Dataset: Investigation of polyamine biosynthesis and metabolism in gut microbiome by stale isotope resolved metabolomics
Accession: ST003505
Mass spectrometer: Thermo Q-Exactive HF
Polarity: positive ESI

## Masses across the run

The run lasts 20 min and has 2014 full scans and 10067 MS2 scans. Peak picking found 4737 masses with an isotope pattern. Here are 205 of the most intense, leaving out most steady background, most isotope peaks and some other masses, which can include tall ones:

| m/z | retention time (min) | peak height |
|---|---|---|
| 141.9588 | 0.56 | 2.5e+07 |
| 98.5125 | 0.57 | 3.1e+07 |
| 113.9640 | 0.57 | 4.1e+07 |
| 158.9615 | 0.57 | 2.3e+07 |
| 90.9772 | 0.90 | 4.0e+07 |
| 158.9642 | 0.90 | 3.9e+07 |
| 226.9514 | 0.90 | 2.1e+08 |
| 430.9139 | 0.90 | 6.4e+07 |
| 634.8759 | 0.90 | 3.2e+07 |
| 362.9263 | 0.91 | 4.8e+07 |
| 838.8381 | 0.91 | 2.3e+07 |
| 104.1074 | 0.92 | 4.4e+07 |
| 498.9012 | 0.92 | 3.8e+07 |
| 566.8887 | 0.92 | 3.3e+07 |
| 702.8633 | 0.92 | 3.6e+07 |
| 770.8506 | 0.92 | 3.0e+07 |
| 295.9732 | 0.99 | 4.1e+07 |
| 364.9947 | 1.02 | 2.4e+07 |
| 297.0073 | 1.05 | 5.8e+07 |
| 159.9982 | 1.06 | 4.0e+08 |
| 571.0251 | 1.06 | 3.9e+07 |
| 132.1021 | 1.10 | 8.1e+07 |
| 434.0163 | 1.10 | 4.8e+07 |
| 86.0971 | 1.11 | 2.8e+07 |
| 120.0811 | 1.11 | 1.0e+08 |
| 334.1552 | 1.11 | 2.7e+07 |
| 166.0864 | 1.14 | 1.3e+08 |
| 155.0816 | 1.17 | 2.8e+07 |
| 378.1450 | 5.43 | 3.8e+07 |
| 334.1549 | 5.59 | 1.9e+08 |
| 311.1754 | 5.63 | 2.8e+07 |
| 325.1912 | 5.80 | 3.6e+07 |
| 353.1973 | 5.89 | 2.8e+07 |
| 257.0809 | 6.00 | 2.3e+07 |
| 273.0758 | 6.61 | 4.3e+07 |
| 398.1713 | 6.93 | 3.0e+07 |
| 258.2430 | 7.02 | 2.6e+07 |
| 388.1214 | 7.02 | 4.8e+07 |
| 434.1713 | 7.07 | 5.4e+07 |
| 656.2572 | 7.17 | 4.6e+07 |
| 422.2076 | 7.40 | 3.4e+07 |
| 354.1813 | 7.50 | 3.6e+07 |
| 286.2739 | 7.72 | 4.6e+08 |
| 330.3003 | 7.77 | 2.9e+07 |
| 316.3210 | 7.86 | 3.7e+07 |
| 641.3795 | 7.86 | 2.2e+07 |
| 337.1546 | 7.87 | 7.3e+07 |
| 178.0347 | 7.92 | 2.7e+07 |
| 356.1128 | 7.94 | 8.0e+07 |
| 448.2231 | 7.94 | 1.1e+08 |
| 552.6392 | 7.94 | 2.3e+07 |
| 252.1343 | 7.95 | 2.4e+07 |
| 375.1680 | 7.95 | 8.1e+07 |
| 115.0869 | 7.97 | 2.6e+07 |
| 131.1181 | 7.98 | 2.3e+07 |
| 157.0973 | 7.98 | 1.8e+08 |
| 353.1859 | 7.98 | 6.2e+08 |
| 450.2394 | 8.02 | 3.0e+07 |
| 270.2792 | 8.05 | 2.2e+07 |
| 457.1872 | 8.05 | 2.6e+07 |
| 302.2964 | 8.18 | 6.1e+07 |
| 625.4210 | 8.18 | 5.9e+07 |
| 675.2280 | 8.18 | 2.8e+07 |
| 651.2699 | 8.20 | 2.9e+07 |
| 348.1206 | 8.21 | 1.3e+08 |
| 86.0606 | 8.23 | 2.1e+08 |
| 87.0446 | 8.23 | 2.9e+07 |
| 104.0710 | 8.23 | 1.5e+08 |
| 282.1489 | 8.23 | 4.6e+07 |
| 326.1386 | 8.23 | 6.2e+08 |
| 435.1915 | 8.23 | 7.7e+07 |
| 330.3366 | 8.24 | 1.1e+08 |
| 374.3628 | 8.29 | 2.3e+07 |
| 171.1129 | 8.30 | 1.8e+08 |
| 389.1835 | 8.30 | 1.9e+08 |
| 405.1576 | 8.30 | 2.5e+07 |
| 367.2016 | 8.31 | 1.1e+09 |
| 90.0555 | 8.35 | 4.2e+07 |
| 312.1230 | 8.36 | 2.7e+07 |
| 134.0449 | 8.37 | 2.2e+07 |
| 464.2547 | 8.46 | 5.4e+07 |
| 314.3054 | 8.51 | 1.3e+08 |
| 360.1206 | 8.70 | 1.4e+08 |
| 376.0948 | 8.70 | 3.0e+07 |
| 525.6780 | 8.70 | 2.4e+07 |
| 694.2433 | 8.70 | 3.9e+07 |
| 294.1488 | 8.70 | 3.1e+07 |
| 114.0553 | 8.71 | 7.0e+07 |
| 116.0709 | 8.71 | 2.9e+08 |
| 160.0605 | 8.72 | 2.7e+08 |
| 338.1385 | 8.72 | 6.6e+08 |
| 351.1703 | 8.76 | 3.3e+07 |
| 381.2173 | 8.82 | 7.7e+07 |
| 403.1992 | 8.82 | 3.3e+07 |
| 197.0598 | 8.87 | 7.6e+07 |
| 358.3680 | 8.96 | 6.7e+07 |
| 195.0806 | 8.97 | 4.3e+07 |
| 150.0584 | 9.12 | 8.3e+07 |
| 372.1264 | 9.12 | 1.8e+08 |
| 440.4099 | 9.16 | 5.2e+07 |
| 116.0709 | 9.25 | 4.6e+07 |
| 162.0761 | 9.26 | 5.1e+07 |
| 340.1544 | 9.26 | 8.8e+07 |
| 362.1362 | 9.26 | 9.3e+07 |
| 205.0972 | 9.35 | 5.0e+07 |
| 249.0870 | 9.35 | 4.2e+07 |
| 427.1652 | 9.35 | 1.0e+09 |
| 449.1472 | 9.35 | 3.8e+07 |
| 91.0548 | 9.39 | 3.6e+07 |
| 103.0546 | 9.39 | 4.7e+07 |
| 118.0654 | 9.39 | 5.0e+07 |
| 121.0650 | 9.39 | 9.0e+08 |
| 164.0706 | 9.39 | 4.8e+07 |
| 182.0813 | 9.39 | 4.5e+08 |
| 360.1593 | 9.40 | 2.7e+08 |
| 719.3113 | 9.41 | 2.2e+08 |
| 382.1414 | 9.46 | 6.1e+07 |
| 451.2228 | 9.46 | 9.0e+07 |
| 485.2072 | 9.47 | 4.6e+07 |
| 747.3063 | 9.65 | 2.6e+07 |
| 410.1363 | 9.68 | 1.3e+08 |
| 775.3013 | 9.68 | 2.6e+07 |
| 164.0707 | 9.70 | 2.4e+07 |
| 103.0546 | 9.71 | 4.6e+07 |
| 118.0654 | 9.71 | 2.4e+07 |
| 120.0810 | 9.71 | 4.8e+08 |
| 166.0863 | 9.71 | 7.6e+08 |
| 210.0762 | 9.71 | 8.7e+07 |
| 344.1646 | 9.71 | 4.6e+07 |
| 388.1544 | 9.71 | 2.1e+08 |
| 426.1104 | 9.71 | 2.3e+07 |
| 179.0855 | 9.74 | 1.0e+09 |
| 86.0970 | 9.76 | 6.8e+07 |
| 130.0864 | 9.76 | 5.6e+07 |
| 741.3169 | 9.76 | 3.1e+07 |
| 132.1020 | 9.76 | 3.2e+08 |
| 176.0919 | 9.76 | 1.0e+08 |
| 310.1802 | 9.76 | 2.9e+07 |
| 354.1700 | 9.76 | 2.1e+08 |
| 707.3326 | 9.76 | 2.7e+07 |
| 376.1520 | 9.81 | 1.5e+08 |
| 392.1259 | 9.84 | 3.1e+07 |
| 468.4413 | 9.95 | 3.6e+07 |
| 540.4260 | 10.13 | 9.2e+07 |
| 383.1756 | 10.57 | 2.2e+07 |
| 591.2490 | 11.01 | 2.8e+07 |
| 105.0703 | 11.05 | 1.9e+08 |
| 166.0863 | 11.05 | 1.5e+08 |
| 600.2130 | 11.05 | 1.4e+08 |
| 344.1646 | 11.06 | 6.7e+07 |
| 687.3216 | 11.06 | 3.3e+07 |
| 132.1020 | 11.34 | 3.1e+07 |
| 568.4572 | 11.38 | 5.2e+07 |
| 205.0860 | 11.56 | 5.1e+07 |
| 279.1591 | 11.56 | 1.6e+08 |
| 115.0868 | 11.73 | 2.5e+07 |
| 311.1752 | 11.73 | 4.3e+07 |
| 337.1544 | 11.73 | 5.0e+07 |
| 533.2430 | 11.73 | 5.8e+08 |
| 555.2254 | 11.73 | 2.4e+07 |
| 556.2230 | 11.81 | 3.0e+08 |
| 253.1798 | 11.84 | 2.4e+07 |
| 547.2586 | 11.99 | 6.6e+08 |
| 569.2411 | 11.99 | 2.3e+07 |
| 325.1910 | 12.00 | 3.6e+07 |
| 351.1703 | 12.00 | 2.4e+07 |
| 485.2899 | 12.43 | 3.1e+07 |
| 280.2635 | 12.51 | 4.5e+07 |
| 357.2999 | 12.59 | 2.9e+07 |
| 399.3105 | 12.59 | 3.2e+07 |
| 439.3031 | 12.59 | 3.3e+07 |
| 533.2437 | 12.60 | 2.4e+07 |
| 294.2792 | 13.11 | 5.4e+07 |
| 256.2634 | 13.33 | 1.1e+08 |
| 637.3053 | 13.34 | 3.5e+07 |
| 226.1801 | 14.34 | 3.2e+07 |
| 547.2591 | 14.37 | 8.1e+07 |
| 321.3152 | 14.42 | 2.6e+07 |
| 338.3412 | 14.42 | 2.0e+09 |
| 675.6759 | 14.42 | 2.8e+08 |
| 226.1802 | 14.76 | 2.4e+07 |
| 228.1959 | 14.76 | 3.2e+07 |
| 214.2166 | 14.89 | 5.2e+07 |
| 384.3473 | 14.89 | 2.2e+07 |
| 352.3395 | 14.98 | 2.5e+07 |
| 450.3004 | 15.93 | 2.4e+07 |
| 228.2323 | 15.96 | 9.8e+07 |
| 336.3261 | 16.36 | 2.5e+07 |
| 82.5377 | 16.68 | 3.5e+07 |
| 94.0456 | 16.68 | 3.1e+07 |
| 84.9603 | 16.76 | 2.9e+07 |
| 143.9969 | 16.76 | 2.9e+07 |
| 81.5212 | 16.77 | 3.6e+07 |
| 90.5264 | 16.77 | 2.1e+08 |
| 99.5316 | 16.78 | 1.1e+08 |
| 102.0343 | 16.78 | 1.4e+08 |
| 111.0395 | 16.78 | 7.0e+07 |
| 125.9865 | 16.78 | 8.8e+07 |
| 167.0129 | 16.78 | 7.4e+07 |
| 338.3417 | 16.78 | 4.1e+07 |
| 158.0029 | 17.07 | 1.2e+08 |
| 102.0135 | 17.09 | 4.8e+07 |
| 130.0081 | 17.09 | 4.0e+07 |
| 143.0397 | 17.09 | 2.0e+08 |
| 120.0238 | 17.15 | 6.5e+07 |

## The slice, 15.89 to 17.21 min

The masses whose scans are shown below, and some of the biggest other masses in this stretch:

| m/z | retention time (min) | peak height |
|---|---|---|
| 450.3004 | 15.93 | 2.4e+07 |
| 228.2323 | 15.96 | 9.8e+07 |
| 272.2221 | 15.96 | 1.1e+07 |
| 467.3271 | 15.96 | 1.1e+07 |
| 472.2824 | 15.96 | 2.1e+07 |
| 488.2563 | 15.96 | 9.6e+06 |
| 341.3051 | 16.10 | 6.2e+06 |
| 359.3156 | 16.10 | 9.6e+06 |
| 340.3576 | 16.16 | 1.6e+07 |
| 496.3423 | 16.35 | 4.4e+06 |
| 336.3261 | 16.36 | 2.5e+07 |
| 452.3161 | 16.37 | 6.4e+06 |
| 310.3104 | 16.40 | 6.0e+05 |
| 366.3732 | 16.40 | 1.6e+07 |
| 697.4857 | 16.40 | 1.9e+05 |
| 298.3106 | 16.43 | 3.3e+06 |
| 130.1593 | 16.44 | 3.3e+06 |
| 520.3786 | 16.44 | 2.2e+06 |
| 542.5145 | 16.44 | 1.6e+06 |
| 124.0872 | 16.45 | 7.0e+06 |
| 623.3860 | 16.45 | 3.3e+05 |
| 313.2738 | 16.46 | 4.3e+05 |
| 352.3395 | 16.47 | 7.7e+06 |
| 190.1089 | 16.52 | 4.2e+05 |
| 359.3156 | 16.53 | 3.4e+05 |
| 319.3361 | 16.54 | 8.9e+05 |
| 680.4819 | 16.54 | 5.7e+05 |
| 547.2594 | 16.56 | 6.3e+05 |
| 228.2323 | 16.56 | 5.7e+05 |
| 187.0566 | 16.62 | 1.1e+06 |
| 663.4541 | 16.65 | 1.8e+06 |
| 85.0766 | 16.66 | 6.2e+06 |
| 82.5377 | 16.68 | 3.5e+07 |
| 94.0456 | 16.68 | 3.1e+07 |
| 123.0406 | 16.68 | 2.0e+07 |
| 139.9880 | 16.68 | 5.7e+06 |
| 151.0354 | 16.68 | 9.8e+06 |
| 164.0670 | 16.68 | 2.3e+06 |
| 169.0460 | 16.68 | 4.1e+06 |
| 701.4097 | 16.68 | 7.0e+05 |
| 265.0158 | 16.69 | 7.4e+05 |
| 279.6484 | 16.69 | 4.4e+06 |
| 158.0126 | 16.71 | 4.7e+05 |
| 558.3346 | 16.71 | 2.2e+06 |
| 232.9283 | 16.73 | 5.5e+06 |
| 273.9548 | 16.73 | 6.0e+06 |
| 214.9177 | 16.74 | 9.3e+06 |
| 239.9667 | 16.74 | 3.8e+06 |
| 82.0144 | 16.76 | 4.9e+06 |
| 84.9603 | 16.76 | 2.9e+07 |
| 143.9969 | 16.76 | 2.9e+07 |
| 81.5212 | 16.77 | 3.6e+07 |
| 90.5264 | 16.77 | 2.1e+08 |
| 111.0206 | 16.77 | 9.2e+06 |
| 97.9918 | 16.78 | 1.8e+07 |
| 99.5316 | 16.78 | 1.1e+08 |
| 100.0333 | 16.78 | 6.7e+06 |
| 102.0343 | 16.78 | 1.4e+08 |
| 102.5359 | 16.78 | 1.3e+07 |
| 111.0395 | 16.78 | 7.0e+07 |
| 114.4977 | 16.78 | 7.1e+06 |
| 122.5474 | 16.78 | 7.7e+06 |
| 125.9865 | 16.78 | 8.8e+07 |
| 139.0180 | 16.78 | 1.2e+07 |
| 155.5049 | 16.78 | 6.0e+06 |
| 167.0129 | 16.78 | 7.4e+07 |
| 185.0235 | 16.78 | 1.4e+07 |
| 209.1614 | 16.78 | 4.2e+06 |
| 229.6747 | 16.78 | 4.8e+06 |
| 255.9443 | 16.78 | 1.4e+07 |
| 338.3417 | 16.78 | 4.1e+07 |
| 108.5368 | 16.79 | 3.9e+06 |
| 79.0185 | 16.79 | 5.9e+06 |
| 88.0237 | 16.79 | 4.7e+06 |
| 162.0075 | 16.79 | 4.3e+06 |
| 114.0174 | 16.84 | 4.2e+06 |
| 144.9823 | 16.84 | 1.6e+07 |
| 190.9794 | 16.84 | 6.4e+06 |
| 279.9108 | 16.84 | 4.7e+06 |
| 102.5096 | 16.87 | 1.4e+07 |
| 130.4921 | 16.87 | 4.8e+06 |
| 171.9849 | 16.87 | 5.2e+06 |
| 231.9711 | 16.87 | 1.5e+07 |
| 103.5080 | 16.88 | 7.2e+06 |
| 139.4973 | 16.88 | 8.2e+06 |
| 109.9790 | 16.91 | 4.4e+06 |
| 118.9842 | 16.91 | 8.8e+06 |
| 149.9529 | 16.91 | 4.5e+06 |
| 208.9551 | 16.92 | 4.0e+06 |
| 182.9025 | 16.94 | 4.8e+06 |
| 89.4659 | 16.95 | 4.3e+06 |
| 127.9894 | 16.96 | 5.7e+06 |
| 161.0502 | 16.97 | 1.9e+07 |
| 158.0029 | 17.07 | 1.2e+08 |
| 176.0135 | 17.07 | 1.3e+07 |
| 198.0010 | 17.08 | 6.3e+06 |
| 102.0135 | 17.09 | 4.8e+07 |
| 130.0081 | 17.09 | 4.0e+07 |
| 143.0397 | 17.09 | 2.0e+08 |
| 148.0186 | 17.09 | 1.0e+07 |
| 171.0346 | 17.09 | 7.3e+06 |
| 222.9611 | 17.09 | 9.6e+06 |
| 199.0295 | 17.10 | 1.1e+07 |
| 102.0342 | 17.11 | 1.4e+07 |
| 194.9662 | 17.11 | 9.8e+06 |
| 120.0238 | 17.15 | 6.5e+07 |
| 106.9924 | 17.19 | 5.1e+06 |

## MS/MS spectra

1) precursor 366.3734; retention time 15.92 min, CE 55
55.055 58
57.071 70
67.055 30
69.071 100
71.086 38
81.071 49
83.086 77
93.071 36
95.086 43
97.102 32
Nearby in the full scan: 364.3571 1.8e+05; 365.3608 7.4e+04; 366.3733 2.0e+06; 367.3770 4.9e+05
Assigned ions: 83.086 C6H11+, 69.071 C5H9+, 57.071 C4H9+, 55.055 C4H7+. Ion C24H48NO+, likely [M+H]+ of C24H47NO; structure open. Class: Fatty Acyls.

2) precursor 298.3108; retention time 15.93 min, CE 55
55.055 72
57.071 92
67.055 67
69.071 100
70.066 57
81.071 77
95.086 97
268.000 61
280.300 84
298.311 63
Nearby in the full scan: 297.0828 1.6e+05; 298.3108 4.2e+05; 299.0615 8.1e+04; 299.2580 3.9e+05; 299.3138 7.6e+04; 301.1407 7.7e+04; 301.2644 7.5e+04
Peaks explained: 95.086 C7H11+, 81.071 C6H9+, 69.071 C5H9+, 57.071 C4H9+. Ion C19H40NO+, likely [M+H]+ of C19H39NO; structure open.

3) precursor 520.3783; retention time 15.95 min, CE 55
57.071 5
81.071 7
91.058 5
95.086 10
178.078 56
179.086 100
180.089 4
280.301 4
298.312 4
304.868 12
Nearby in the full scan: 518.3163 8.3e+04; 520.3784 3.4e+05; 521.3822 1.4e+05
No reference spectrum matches. Tentative formulas, best first: C34H50NO3+ 0.73. If C34H50NO3+: assigned product ions: 179.086 C14H11+, 95.086 C7H11+, 81.071 C6H9+, 57.071 C4H9+.

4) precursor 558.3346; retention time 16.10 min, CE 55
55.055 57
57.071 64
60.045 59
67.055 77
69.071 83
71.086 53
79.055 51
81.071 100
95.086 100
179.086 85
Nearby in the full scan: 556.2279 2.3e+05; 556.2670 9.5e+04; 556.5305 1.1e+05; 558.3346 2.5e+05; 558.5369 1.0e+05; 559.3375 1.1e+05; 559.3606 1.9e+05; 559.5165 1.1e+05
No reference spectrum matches. No formula scored well. Fragments with one fitting formula: 95.086 C7H11+, 81.071 C6H9+, 69.071 C5H9+, 67.055 C5H7+, 57.071 C4H9+.

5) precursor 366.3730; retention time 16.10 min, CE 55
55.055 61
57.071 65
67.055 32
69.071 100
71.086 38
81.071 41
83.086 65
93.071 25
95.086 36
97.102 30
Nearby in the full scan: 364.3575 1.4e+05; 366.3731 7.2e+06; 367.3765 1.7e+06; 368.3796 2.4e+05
Assigned product ions: 83.086 C6H11+, 69.071 C5H9+. Ion C24H48NO+, likely [M+H]+ of C24H47NO; structure open. Class: Fatty Acyls.

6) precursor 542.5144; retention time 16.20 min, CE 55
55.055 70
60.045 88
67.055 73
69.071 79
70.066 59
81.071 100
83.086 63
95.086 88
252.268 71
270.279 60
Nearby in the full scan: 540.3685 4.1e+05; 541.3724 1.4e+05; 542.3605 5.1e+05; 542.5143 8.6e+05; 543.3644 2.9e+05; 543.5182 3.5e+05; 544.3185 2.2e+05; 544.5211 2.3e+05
Ion C33H68NO4+, likely [M+H]+ of C33H67NO4; structure open. Class: Sphingolipids.

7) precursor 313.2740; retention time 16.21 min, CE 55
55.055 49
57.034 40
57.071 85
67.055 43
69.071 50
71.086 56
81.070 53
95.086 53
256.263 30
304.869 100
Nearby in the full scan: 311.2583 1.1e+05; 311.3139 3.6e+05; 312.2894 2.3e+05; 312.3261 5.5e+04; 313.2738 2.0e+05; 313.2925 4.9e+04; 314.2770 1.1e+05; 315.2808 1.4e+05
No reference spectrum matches. No formula scored well. Fragments with one fitting formula: 95.086 C7H11+, 81.070 C6H9+, 71.086 C5H11+, 69.071 C5H9+, 57.071 C4H9+.

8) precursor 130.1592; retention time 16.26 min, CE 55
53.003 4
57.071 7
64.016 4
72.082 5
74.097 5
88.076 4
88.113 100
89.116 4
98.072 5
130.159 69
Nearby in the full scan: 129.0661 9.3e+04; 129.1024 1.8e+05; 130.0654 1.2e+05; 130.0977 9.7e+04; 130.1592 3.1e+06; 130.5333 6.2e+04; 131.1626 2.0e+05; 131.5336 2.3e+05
Assigned ions: 88.113 C5H14N+, 72.082 C4H10N+, 57.071 C4H9+. The ion is C8H20N+. Class: Organonitrogen compounds.

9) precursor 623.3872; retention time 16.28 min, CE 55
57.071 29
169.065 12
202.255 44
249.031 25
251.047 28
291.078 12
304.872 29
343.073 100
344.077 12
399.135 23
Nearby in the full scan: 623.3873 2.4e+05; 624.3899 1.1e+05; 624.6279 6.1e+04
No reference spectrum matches. No formula scored well.

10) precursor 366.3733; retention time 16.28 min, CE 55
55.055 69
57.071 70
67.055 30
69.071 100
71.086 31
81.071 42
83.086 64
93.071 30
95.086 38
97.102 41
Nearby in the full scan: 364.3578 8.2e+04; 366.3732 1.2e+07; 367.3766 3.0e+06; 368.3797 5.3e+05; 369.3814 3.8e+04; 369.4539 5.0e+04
Fragments: 69.071 C5H9+, 57.071 C4H9+, 55.055 C4H7+. Ion C24H48NO+, likely [M+H]+ of C24H47NO; structure open. Class: Fatty Acyls.

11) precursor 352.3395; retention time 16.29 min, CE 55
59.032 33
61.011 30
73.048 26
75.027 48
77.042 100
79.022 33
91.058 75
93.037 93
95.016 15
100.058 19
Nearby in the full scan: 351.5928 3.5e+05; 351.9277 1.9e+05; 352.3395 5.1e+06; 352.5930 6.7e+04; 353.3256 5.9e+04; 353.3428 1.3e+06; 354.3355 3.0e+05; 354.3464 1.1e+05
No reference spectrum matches. No formula scored well.

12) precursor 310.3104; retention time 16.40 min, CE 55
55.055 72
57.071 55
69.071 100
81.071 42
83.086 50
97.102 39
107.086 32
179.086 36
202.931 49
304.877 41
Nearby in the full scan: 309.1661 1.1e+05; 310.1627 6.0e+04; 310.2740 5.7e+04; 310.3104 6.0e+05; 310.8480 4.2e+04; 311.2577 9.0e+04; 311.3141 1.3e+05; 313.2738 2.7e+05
The ion is C20H40NO+. May be an in-source fragment.

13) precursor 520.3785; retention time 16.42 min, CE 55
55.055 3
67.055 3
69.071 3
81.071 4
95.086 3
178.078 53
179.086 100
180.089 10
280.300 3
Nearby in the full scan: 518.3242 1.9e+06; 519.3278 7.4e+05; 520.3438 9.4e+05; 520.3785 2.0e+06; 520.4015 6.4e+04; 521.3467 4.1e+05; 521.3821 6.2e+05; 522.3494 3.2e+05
Level 4: C34H50NO3+.

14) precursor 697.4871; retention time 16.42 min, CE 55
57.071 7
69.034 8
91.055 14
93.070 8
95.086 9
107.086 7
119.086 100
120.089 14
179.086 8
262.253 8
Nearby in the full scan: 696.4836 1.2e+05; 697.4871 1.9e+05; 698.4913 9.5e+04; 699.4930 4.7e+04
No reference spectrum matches. No formula scored well. Fragments with one fitting formula: 119.086 C9H11+, 95.086 C7H11+, 93.070 C7H9+, 91.055 C7H7+, 69.034 C4H5O+.

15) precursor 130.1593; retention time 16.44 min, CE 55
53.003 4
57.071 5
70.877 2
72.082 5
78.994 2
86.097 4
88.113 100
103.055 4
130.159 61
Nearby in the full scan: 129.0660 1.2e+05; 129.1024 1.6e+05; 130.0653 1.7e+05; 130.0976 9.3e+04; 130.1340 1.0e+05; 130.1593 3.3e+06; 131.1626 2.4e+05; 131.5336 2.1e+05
Peaks explained: 88.113 C5H14N+, 72.082 C4H10N+, 57.071 C4H9+. The ion is C8H20N+. Class: Organonitrogen compounds.

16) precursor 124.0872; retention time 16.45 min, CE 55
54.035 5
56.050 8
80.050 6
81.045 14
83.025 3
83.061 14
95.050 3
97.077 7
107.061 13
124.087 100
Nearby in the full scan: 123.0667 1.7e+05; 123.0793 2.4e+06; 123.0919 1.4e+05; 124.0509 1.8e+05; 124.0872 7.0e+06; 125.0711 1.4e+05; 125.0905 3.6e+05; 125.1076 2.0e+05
The ion is C6H10N3+.

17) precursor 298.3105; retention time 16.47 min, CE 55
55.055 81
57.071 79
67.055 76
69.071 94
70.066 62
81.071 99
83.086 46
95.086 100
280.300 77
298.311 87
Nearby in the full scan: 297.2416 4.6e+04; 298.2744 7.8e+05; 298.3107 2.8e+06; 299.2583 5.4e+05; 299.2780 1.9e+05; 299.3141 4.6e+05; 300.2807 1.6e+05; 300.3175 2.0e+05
Peaks explained: 95.086 C7H11+, 81.071 C6H9+. The ion is C19H40NO+.

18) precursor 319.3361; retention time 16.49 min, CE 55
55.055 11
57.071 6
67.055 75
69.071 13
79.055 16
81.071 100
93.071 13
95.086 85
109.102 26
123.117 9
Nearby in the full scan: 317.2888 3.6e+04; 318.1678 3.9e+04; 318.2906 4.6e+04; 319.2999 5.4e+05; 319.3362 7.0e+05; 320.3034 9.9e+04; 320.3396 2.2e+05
The ion is C23H43+.

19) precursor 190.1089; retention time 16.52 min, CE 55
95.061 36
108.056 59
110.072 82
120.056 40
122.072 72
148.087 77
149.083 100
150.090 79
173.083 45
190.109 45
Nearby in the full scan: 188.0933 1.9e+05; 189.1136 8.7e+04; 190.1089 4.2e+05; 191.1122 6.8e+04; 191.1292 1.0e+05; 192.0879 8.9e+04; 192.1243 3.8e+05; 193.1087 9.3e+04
Fragment formulas: 149.083 C7H9N4+, 110.072 C5H8N3+. The ion is C9H12N5+.

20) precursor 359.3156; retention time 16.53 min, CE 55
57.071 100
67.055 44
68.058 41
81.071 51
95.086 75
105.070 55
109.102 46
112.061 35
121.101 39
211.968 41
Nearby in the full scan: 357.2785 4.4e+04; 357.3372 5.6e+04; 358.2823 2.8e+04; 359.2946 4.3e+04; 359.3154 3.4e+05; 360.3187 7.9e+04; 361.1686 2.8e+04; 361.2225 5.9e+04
The ion is C21H43O4+.

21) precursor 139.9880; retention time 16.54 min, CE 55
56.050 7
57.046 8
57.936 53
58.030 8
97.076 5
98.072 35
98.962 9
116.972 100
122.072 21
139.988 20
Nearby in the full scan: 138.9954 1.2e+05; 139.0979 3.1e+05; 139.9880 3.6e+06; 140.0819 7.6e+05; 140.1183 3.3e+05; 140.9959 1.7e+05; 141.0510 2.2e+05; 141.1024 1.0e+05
Likely nickel adduct ion: NiC4H6N2+.

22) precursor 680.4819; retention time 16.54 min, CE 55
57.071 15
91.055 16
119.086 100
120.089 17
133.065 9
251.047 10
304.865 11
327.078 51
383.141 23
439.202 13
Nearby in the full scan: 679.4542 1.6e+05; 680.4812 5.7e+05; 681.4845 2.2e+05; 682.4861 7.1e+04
Ion C42H67NO4P+, likely [M+NH4]+ of C42H63O4P; structure open. Class: Organic phosphoric acids and derivatives.
Structure candidates for C42H63O4P [M+NH4]+, most likely first: Tris(2,4-di-tert-butylphenyl)phosphate, CC(C)(C)c1ccc(OP(=O)(Oc2ccc(C(C)(C)C)cc2C(C)(C)C)Oc2ccc(C(C)(C)C)cc2C(C)(C)C)c(C(C)(C)C)c1, p=0.24; tris[2-(2,4,4-trimethylpentan-2-yl)phenyl] phosphate, CC(C)(C)CC(C)(C)c1ccccc1OP(=O)(Oc1ccccc1C(C)(C)CC(C)(C)C)Oc1ccccc1C(C)(C)CC(C)(C)C, p=0.04; tris[4-(2,4,4-trimethylpentan-2-yl)phenyl] phosphate, CC(C)(C)CC(C)(C)c1ccc(OP(=O)(Oc2ccc(C(C)(C)CC(C)(C)C)cc2)Oc2ccc(C(C)(C)CC(C)(C)C)cc2)cc1, p=0.03; not listed, p=0.69

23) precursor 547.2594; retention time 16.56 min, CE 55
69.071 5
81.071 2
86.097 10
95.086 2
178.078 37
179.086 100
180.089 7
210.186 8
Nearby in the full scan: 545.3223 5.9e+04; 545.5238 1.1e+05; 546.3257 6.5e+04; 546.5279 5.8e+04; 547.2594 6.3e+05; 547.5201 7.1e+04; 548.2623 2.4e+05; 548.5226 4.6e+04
Best ion formula, uncertain: C35H35N2O4+.

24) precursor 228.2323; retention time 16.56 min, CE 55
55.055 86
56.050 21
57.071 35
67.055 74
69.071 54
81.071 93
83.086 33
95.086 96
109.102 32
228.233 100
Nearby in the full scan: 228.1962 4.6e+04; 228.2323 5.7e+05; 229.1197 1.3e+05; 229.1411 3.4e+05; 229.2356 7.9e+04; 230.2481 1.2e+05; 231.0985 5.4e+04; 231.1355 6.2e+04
Fragment formulas: 95.086 C7H11+, 81.071 C6H9+. Ion C14H30NO+, likely [M+H]+ of C14H29NO; structure open.

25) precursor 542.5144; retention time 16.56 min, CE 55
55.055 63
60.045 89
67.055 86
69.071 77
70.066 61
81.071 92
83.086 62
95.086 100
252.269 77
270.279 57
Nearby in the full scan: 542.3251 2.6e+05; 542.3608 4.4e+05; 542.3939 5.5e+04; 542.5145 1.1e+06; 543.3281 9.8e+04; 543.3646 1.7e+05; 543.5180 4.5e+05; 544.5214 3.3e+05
Ion C33H68NO4+, likely [M+H]+ of C33H67NO4; structure open. Class: Sphingolipids.

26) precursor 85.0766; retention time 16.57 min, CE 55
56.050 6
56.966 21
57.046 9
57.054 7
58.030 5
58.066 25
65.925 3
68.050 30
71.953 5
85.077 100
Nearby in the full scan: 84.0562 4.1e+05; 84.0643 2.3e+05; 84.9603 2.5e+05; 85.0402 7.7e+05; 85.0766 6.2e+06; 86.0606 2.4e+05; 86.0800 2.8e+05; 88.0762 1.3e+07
Fragment formulas: 68.050 C4H6N+, 58.066 C3H8N+, 57.046 C2H5N2+, 56.050 C3H6N+. Ion C4H9N2+, likely [M+H]+ of C4H8N2; structure open.

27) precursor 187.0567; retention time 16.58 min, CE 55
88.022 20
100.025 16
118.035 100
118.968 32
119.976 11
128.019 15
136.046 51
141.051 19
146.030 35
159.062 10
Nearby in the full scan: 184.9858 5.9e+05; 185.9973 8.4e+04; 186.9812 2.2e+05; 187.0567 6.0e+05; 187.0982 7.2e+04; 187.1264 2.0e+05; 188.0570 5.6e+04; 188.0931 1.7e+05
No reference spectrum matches. No formula scored well. Mass differences fit CO to 159.062, CH2O2 to 141.051.

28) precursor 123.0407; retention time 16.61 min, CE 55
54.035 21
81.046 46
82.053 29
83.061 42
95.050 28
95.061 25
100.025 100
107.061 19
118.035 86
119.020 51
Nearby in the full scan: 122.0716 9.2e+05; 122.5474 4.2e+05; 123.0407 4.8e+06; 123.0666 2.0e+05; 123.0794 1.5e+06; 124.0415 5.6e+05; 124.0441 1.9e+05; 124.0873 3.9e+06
Likely magnesium adduct ion: MgC4H7N2O+. A better scan would help confirm this.

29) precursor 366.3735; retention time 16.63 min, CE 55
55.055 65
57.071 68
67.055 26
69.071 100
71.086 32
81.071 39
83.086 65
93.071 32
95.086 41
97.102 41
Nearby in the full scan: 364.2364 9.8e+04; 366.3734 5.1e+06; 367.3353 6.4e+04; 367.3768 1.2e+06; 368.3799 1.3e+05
Ion C24H48NO+, likely [M+H]+ of C24H47NO; structure open. Class: Fatty Acyls.

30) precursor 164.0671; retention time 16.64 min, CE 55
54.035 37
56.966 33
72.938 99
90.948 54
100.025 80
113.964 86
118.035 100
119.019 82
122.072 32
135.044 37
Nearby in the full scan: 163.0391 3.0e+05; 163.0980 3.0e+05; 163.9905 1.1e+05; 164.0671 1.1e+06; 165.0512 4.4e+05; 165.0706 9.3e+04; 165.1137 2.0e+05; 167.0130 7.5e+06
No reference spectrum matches. No formula scored well.

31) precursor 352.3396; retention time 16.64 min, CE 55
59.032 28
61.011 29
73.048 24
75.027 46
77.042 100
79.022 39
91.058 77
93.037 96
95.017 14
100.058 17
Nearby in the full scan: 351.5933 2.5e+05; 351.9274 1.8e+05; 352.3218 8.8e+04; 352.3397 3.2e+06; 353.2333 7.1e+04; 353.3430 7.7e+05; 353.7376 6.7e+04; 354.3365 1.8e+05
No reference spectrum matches. No formula scored well.

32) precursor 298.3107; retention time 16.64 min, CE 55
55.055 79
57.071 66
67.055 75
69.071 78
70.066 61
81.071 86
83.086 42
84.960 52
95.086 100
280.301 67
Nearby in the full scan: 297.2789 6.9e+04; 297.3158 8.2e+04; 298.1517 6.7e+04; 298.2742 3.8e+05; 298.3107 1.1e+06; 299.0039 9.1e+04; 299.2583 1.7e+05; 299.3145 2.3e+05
Ion C19H40NO+, likely [M+H]+ of C19H39NO; structure open.

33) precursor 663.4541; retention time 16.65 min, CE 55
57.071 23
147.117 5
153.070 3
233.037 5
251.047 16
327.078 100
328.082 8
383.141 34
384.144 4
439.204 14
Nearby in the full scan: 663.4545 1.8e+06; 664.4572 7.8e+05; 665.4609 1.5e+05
Ion C42H64O4P+, likely [M+H]+ of C42H63O4P; structure open.

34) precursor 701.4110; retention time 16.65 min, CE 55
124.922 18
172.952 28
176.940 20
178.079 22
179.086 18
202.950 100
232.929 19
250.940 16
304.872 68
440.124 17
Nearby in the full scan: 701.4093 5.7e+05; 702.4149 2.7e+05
The ion is C42H63KO4P+. Another ion of the same compound would help confirm this. Some main peaks are unassigned, so the spectrum may be mixed.

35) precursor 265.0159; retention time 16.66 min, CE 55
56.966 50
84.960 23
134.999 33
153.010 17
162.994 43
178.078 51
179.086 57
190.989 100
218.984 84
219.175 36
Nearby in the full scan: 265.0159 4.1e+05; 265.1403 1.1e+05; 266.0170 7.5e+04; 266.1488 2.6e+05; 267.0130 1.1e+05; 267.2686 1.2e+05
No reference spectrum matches. No formula scored well.

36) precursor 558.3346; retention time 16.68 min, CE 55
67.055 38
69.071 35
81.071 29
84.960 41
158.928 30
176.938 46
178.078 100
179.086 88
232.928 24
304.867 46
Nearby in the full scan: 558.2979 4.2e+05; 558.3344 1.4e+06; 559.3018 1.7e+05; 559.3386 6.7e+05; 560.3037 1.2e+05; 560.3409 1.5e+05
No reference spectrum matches. No formula scored well. Fragments with one fitting formula: 81.071 C6H9+, 69.071 C5H9+, 67.055 C5H7+.

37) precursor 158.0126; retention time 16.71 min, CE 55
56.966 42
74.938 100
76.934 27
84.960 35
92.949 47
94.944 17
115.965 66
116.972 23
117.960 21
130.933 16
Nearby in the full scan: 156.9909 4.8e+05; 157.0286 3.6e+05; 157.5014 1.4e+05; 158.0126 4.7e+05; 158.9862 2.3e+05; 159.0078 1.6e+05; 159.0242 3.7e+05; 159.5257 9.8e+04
Likely inorganic or metal-containing ion.

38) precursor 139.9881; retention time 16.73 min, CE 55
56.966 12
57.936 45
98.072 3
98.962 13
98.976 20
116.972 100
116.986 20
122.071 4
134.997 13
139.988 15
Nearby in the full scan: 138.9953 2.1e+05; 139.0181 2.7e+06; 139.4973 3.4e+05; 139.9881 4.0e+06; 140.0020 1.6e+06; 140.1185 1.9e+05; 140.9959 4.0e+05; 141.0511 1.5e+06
Likely inorganic or metal-containing ion.

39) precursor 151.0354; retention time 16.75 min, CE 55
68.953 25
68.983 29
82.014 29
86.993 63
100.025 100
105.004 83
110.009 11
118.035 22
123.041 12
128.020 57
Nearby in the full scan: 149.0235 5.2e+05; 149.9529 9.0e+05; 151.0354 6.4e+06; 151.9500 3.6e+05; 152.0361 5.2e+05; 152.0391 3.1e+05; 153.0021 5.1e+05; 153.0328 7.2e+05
Likely magnesium adduct ion: MgC5H7N2O2+.

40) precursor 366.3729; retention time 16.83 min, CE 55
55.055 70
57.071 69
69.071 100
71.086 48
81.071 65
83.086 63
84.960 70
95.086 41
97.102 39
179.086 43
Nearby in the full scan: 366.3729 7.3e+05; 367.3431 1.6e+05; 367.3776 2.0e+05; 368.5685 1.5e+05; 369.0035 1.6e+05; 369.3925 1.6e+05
Fragment formulas: 69.071 C5H9+, 57.071 C4H9+, 55.055 C4H7+. Ion C24H48NO+, likely [M+H]+ of C24H47NO; structure open.

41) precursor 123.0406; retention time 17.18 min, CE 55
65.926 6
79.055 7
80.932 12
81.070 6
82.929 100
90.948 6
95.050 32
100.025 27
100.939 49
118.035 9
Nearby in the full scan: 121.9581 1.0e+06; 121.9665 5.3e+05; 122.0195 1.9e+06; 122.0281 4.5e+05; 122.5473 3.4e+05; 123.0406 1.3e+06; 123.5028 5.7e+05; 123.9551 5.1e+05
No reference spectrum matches. No formula scored well.

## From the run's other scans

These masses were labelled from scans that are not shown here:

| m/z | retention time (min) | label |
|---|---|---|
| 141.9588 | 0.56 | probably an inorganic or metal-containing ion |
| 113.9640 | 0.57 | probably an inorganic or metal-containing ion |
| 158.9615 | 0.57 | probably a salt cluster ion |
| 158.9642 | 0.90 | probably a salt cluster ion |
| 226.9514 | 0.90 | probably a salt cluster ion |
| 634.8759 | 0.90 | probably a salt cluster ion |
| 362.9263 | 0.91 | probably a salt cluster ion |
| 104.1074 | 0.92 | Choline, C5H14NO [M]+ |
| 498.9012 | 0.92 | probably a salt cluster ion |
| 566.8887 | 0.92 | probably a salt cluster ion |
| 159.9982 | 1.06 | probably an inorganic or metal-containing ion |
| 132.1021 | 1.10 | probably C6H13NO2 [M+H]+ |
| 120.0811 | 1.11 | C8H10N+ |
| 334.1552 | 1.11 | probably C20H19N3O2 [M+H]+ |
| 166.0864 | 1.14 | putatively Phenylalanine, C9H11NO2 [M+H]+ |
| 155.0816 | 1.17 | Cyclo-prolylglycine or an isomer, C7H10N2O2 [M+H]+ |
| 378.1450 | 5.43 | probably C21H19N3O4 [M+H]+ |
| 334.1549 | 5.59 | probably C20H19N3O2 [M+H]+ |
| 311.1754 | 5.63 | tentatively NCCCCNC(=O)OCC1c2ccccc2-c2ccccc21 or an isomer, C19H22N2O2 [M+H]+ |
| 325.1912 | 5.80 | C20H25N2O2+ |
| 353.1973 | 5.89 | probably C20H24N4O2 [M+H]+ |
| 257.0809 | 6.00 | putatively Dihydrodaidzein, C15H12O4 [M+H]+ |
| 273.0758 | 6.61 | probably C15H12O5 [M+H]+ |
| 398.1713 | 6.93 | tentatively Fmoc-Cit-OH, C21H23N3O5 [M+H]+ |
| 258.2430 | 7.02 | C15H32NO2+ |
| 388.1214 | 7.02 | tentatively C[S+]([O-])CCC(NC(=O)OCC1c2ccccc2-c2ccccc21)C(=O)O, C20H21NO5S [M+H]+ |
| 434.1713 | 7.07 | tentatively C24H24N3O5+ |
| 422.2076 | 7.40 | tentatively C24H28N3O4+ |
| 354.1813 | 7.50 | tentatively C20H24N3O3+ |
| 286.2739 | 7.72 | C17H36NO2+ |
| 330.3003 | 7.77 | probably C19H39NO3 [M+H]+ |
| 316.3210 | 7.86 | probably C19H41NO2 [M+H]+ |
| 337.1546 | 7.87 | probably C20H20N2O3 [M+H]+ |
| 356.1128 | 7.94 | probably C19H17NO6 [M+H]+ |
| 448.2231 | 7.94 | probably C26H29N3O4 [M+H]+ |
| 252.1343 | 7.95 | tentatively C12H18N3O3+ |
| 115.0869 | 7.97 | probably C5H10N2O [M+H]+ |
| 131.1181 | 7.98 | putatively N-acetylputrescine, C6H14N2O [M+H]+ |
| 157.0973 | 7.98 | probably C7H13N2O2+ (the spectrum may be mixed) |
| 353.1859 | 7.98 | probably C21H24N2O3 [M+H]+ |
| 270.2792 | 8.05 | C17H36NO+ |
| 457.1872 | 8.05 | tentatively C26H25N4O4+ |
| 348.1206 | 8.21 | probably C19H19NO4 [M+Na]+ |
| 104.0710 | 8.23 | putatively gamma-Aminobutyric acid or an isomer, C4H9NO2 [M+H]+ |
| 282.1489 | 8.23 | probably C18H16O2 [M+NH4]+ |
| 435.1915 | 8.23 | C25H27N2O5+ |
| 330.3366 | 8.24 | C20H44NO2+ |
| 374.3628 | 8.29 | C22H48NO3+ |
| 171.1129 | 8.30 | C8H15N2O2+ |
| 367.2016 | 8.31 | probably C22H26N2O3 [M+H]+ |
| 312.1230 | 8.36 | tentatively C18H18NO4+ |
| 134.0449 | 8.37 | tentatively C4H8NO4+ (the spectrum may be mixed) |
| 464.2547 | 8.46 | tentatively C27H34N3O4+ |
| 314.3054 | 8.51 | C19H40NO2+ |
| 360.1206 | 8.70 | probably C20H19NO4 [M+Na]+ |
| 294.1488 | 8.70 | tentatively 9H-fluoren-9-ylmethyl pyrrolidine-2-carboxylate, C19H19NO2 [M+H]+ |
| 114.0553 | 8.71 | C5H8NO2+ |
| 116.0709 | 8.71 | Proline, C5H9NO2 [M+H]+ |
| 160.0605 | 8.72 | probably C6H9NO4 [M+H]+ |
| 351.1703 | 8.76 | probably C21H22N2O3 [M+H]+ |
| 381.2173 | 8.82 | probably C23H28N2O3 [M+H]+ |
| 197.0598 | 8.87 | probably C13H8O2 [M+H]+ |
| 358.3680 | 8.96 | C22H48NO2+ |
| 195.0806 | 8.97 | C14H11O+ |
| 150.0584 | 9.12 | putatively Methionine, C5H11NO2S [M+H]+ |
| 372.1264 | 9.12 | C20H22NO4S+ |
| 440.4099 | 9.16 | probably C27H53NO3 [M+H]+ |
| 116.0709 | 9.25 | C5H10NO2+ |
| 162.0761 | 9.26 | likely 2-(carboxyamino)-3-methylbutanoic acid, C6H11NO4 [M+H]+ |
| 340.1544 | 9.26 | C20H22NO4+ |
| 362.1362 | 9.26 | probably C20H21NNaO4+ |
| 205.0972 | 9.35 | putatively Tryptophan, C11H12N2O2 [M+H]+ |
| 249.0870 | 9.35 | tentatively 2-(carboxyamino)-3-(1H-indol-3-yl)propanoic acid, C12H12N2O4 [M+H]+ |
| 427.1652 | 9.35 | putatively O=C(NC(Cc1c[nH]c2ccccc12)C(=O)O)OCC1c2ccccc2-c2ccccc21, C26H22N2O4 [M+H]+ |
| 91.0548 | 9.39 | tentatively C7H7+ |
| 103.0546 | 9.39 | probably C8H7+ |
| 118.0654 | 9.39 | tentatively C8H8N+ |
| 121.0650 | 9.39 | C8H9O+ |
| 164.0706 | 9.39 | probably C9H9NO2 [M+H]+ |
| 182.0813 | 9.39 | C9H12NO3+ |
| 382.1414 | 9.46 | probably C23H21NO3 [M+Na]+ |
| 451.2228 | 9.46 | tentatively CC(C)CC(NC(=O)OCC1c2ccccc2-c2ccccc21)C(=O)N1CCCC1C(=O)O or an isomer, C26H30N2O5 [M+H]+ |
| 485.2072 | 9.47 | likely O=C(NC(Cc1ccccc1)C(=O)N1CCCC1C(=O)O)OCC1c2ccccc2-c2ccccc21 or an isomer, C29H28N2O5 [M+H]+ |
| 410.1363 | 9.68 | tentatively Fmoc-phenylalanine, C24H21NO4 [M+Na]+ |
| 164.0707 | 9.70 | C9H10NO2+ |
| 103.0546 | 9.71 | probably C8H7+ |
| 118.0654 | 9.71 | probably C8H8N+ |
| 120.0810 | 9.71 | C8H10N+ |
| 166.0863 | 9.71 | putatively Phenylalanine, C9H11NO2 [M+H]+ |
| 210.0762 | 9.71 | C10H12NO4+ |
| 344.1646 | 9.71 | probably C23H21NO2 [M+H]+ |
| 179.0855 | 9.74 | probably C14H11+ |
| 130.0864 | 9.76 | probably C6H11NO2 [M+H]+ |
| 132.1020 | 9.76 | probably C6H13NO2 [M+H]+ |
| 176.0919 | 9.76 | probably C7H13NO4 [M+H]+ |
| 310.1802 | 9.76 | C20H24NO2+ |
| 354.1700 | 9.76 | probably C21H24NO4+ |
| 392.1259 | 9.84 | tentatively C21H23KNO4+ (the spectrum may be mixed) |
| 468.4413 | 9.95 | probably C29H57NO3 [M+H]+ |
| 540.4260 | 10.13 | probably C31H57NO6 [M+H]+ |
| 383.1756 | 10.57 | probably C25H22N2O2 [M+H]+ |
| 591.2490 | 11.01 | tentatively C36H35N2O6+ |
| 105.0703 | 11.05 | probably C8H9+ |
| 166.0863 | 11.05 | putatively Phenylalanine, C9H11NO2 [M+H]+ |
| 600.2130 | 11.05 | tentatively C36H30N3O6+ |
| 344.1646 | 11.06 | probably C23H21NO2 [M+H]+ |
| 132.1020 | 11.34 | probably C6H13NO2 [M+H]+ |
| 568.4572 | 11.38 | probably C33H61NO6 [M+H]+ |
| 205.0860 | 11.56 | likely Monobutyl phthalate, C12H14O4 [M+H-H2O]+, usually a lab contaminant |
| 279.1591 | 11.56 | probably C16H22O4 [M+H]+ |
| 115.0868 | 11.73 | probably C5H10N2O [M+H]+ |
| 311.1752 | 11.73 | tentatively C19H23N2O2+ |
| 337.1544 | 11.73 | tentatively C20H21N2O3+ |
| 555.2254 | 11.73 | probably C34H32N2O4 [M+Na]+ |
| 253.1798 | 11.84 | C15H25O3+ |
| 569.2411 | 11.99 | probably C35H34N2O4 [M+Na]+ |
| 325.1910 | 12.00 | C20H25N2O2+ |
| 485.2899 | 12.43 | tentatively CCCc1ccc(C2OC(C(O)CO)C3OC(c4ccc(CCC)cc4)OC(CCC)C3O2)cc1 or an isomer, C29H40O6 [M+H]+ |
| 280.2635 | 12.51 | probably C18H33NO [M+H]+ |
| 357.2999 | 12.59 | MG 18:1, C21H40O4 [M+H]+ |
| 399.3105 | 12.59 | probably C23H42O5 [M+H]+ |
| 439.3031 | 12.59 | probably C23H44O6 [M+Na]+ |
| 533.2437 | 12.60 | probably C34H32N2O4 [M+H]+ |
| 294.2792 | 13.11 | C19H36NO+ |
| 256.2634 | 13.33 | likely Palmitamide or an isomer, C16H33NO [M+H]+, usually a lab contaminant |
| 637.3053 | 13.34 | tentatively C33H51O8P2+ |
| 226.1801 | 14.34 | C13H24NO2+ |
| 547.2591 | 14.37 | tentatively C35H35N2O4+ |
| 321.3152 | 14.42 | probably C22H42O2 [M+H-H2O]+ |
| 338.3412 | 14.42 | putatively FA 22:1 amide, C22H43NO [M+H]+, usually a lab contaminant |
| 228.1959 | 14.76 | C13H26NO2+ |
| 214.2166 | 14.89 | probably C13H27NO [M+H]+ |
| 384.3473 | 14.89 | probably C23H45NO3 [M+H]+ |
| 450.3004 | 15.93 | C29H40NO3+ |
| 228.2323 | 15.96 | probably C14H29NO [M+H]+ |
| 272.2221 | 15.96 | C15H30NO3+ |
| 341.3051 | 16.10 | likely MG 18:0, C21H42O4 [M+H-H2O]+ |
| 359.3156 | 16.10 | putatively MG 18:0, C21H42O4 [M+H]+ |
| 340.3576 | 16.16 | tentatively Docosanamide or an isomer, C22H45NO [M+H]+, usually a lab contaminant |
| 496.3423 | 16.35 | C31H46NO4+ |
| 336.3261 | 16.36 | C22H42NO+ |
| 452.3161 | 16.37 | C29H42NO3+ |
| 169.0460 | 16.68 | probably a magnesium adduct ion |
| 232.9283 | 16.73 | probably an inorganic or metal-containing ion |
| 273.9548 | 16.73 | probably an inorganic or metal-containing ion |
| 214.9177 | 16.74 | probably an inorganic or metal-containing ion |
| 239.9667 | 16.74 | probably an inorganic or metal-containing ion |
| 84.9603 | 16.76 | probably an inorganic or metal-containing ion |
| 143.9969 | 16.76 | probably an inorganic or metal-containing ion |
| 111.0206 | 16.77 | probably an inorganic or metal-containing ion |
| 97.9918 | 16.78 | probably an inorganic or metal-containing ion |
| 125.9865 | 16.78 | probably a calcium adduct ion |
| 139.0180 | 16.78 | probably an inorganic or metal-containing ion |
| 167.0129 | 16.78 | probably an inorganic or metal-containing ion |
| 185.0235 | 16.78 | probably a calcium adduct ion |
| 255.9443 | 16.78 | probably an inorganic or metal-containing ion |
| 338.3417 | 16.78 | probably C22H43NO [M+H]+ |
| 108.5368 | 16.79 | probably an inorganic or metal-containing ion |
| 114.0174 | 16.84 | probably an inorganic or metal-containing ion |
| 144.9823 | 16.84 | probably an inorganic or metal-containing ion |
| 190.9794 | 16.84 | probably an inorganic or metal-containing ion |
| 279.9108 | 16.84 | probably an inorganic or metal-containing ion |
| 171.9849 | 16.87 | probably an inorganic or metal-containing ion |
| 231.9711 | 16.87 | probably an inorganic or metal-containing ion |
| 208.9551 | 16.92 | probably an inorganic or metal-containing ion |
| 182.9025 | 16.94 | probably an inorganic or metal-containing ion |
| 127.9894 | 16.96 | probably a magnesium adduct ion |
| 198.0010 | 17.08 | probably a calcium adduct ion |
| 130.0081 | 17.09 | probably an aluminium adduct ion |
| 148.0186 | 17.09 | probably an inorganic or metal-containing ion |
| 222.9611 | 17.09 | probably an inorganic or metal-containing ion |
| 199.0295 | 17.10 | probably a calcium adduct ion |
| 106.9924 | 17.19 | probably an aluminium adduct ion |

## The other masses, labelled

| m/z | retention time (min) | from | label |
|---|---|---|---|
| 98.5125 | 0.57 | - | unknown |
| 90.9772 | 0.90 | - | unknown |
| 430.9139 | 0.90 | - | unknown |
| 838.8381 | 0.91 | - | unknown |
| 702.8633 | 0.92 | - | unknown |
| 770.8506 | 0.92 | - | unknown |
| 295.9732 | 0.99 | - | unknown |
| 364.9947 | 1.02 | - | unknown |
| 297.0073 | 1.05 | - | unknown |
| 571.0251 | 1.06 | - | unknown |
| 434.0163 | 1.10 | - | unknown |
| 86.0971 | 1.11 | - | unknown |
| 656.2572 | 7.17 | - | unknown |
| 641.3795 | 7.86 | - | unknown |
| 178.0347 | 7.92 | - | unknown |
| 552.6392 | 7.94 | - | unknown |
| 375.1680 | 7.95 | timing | probably [M+Na]+ of the molecule that gives 353.1859 (C21H24N2O3) |
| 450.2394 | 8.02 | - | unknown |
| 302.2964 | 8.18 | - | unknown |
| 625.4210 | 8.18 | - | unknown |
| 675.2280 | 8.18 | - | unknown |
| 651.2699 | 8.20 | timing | probably [2M+H]+ of the molecule that gives 348.1206 (C19H19NO4) |
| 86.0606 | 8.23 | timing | probably [M+H-H2O]+ of the molecule that gives 104.0710 (putatively gamma-Aminobutyric acid or an isomer) |
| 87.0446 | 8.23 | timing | probably [M+H-NH3]+ of the molecule that gives 104.0710 (putatively gamma-Aminobutyric acid or an isomer) |
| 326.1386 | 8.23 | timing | probably [M+H]+ of the molecule that gives 348.1206 (C19H19NO4) |
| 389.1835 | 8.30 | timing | probably [M+Na]+ of the molecule that gives 367.2016 (C22H26N2O3) |
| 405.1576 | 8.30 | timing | probably [M+K]+ of the molecule that gives 367.2016 (C22H26N2O3) |
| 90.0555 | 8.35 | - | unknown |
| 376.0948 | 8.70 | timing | probably [M+K]+ of the molecule that gives 360.1206 (C20H19NO4) |
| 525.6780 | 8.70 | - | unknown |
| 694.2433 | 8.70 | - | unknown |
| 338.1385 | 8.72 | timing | probably [M+H]+ of the molecule that gives 360.1206 (C20H19NO4) |
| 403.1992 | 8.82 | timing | probably [M+Na]+ of the molecule that gives 381.2173 (C23H28N2O3) |
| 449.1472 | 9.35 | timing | probably [M+Na]+ of the molecule that gives 427.1652 (C26H22N2O4) |
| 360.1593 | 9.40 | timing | probably [M+H]+ of the molecule that gives 382.1414 (C23H21NO3) |
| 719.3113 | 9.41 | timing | probably [2M+H]+ of the molecule that gives 382.1414 (C23H21NO3) |
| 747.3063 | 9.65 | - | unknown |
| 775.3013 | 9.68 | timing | probably [2M+H]+ of the molecule that gives 410.1363 (tentatively Fmoc-phenylalanine) |
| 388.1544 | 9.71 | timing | probably [M+H]+ of the molecule that gives 410.1363 (tentatively Fmoc-phenylalanine) |
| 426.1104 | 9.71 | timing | probably [M+K]+ of the molecule that gives 410.1363 (tentatively Fmoc-phenylalanine) |
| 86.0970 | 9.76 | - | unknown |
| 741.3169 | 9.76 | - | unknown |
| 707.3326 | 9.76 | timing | probably [2M+H]+ of the molecule that gives 354.1700 (C21H23NO4) |
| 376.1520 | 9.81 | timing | probably [M+Na]+ of the molecule that gives 354.1700 (C21H23NO4) |
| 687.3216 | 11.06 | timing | probably [2M+H]+ of the molecule that gives 344.1646 (C23H21NO2) |
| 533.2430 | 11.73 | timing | probably [M+H]+ of the molecule that gives 555.2254 (C34H32N2O4) |
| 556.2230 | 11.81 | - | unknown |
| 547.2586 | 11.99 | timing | probably [M+H]+ of the molecule that gives 569.2411 (C35H34N2O4) |
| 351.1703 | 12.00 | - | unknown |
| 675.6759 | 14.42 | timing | probably [2M+H]+ of the molecule that gives 338.3412 (putatively FA 22:1 amide), usually a lab contaminant |
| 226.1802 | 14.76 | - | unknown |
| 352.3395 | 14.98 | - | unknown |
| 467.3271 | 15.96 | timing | probably [M+NH4]+ of the molecule that gives 450.3004 (C29H39NO3) |
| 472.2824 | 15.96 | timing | probably [M+Na]+ of the molecule that gives 450.3004 (C29H39NO3) |
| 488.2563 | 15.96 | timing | probably [M+K]+ of the molecule that gives 450.3004 (C29H39NO3) |
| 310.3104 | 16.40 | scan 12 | C20H40NO+ |
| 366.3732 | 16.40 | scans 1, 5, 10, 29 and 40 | probably C24H47NO [M+H]+ |
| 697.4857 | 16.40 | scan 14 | unknown |
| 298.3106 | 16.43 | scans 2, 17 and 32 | probably C19H39NO [M+H]+ |
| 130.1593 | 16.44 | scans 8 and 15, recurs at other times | C8H20N+ (perhaps background, or a peak's tail) |
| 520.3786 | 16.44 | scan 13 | C34H50NO3+ |
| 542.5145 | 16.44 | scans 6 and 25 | probably C33H67NO4 [M+H]+ |
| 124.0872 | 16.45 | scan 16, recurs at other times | C6H10N3+ (perhaps background, or a peak's tail) |
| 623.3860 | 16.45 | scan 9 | unknown |
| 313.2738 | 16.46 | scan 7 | unknown |
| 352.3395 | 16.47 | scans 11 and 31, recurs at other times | unknown (perhaps background, or a peak's tail) |
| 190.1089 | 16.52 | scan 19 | C9H12N5+ |
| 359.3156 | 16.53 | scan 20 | C21H43O4+ |
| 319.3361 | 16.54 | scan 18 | C23H43+ |
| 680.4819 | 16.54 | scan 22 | probably C42H63O4P [M+NH4]+ |
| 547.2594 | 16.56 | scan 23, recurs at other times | tentatively C35H35N2O4+ (perhaps background, or a peak's tail) |
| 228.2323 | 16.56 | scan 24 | probably C14H29NO [M+H]+ |
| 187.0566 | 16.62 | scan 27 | unknown |
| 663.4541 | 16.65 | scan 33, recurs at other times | probably C42H63O4P [M+H]+ (perhaps background, or a peak's tail) |
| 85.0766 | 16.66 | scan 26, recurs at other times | probably C4H8N2 [M+H]+ (perhaps background, or a peak's tail) |
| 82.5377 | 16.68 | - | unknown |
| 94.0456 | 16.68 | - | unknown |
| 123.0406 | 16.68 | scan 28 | probably a magnesium adduct ion |
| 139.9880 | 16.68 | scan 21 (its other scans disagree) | probably a nickel adduct ion |
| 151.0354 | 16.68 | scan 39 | probably a magnesium adduct ion |
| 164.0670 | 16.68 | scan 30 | unknown |
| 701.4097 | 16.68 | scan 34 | probably C42H63KO4P+ (the spectrum may be mixed) |
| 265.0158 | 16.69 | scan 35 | unknown |
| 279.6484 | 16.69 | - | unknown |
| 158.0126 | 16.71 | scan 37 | probably an inorganic or metal-containing ion |
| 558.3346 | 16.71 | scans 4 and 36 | unknown |
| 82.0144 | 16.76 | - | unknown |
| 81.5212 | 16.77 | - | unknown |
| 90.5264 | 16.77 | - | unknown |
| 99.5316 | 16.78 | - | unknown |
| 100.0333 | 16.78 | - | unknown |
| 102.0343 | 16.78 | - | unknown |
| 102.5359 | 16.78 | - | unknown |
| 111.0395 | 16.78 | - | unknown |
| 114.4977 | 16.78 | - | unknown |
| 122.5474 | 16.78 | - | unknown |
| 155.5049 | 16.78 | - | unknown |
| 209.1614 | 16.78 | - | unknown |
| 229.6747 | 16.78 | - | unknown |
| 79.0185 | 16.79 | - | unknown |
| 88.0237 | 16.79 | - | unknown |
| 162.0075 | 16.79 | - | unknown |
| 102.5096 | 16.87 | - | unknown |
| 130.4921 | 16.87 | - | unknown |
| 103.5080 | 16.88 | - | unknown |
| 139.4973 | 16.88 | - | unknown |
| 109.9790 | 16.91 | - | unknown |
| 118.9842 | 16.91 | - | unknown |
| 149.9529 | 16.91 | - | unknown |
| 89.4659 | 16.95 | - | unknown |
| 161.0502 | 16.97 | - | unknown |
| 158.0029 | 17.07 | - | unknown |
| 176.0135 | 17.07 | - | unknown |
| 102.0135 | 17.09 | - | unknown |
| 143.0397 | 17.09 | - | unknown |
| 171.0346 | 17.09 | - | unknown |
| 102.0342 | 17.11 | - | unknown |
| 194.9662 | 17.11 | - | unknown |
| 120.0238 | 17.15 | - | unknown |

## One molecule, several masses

- At 7.98 min, 2 masses probably come from one molecule, C21H24N2O3: 353.1859 [M+H]+ and 375.1680 [M+Na]+.
- At 8.21 min, 3 masses probably come from one molecule, C19H19NO4: 348.1206 [M+Na]+, 326.1386 [M+H]+ and 651.2699 [2M+H]+.
- At 8.23 min, 3 masses probably come from one molecule, putatively gamma-Aminobutyric acid or an isomer (C4H9NO2): 104.0710 [M+H]+, 86.0606 [M+H-H2O]+ and 87.0446 [M+H-NH3]+.
- At 8.31 min, 3 masses probably come from one molecule, C22H26N2O3: 367.2016 [M+H]+, 389.1835 [M+Na]+ and 405.1576 [M+K]+.
- At 8.70 min, 3 masses probably come from one molecule, C20H19NO4: 360.1206 [M+Na]+, 338.1385 [M+H]+ and 376.0948 [M+K]+.
- At 8.82 min, 2 masses probably come from one molecule, C23H28N2O3: 381.2173 [M+H]+ and 403.1992 [M+Na]+.
- At 9.35 min, 2 masses probably come from one molecule, putatively O=C(NC(Cc1c[nH]c2ccccc12)C(=O)O)OCC1c2ccccc2-c2ccccc21 (C26H22N2O4): 427.1652 [M+H]+ and 449.1472 [M+Na]+.
- At 9.46 min, 3 masses probably come from one molecule, C23H21NO3: 382.1414 [M+Na]+, 360.1593 [M+H]+ and 719.3113 [2M+H]+.
- At 9.68 min, 4 masses probably come from one molecule, tentatively Fmoc-phenylalanine (C24H21NO4): 410.1363 [M+Na]+, 388.1544 [M+H]+, 426.1104 [M+K]+ and 775.3013 [2M+H]+.
- At 9.76 min, 3 masses probably come from one molecule, C21H23NO4: 354.1700 [M+H]+, 376.1520 [M+Na]+ and 707.3326 [2M+H]+.
- At 11.06 min, 2 masses probably come from one molecule, C23H21NO2: 344.1646 [M+H]+ and 687.3216 [2M+H]+.
- At 11.73 min, 2 masses probably come from one molecule, C34H32N2O4: 555.2254 [M+Na]+ and 533.2430 [M+H]+.
- At 11.99 min, 2 masses probably come from one molecule, C35H34N2O4: 569.2411 [M+Na]+ and 547.2586 [M+H]+.
- At 14.42 min, 2 masses probably come from one molecule, putatively FA 22:1 amide (C22H43NO), usually a lab contaminant: 338.3412 [M+H]+ and 675.6759 [2M+H]+.
- At 15.93 min, 4 masses probably come from one molecule, C29H39NO3: 450.3004 [M+H]+, 472.2824 [M+Na]+, 467.3271 [M+NH4]+ and 488.2563 [M+K]+.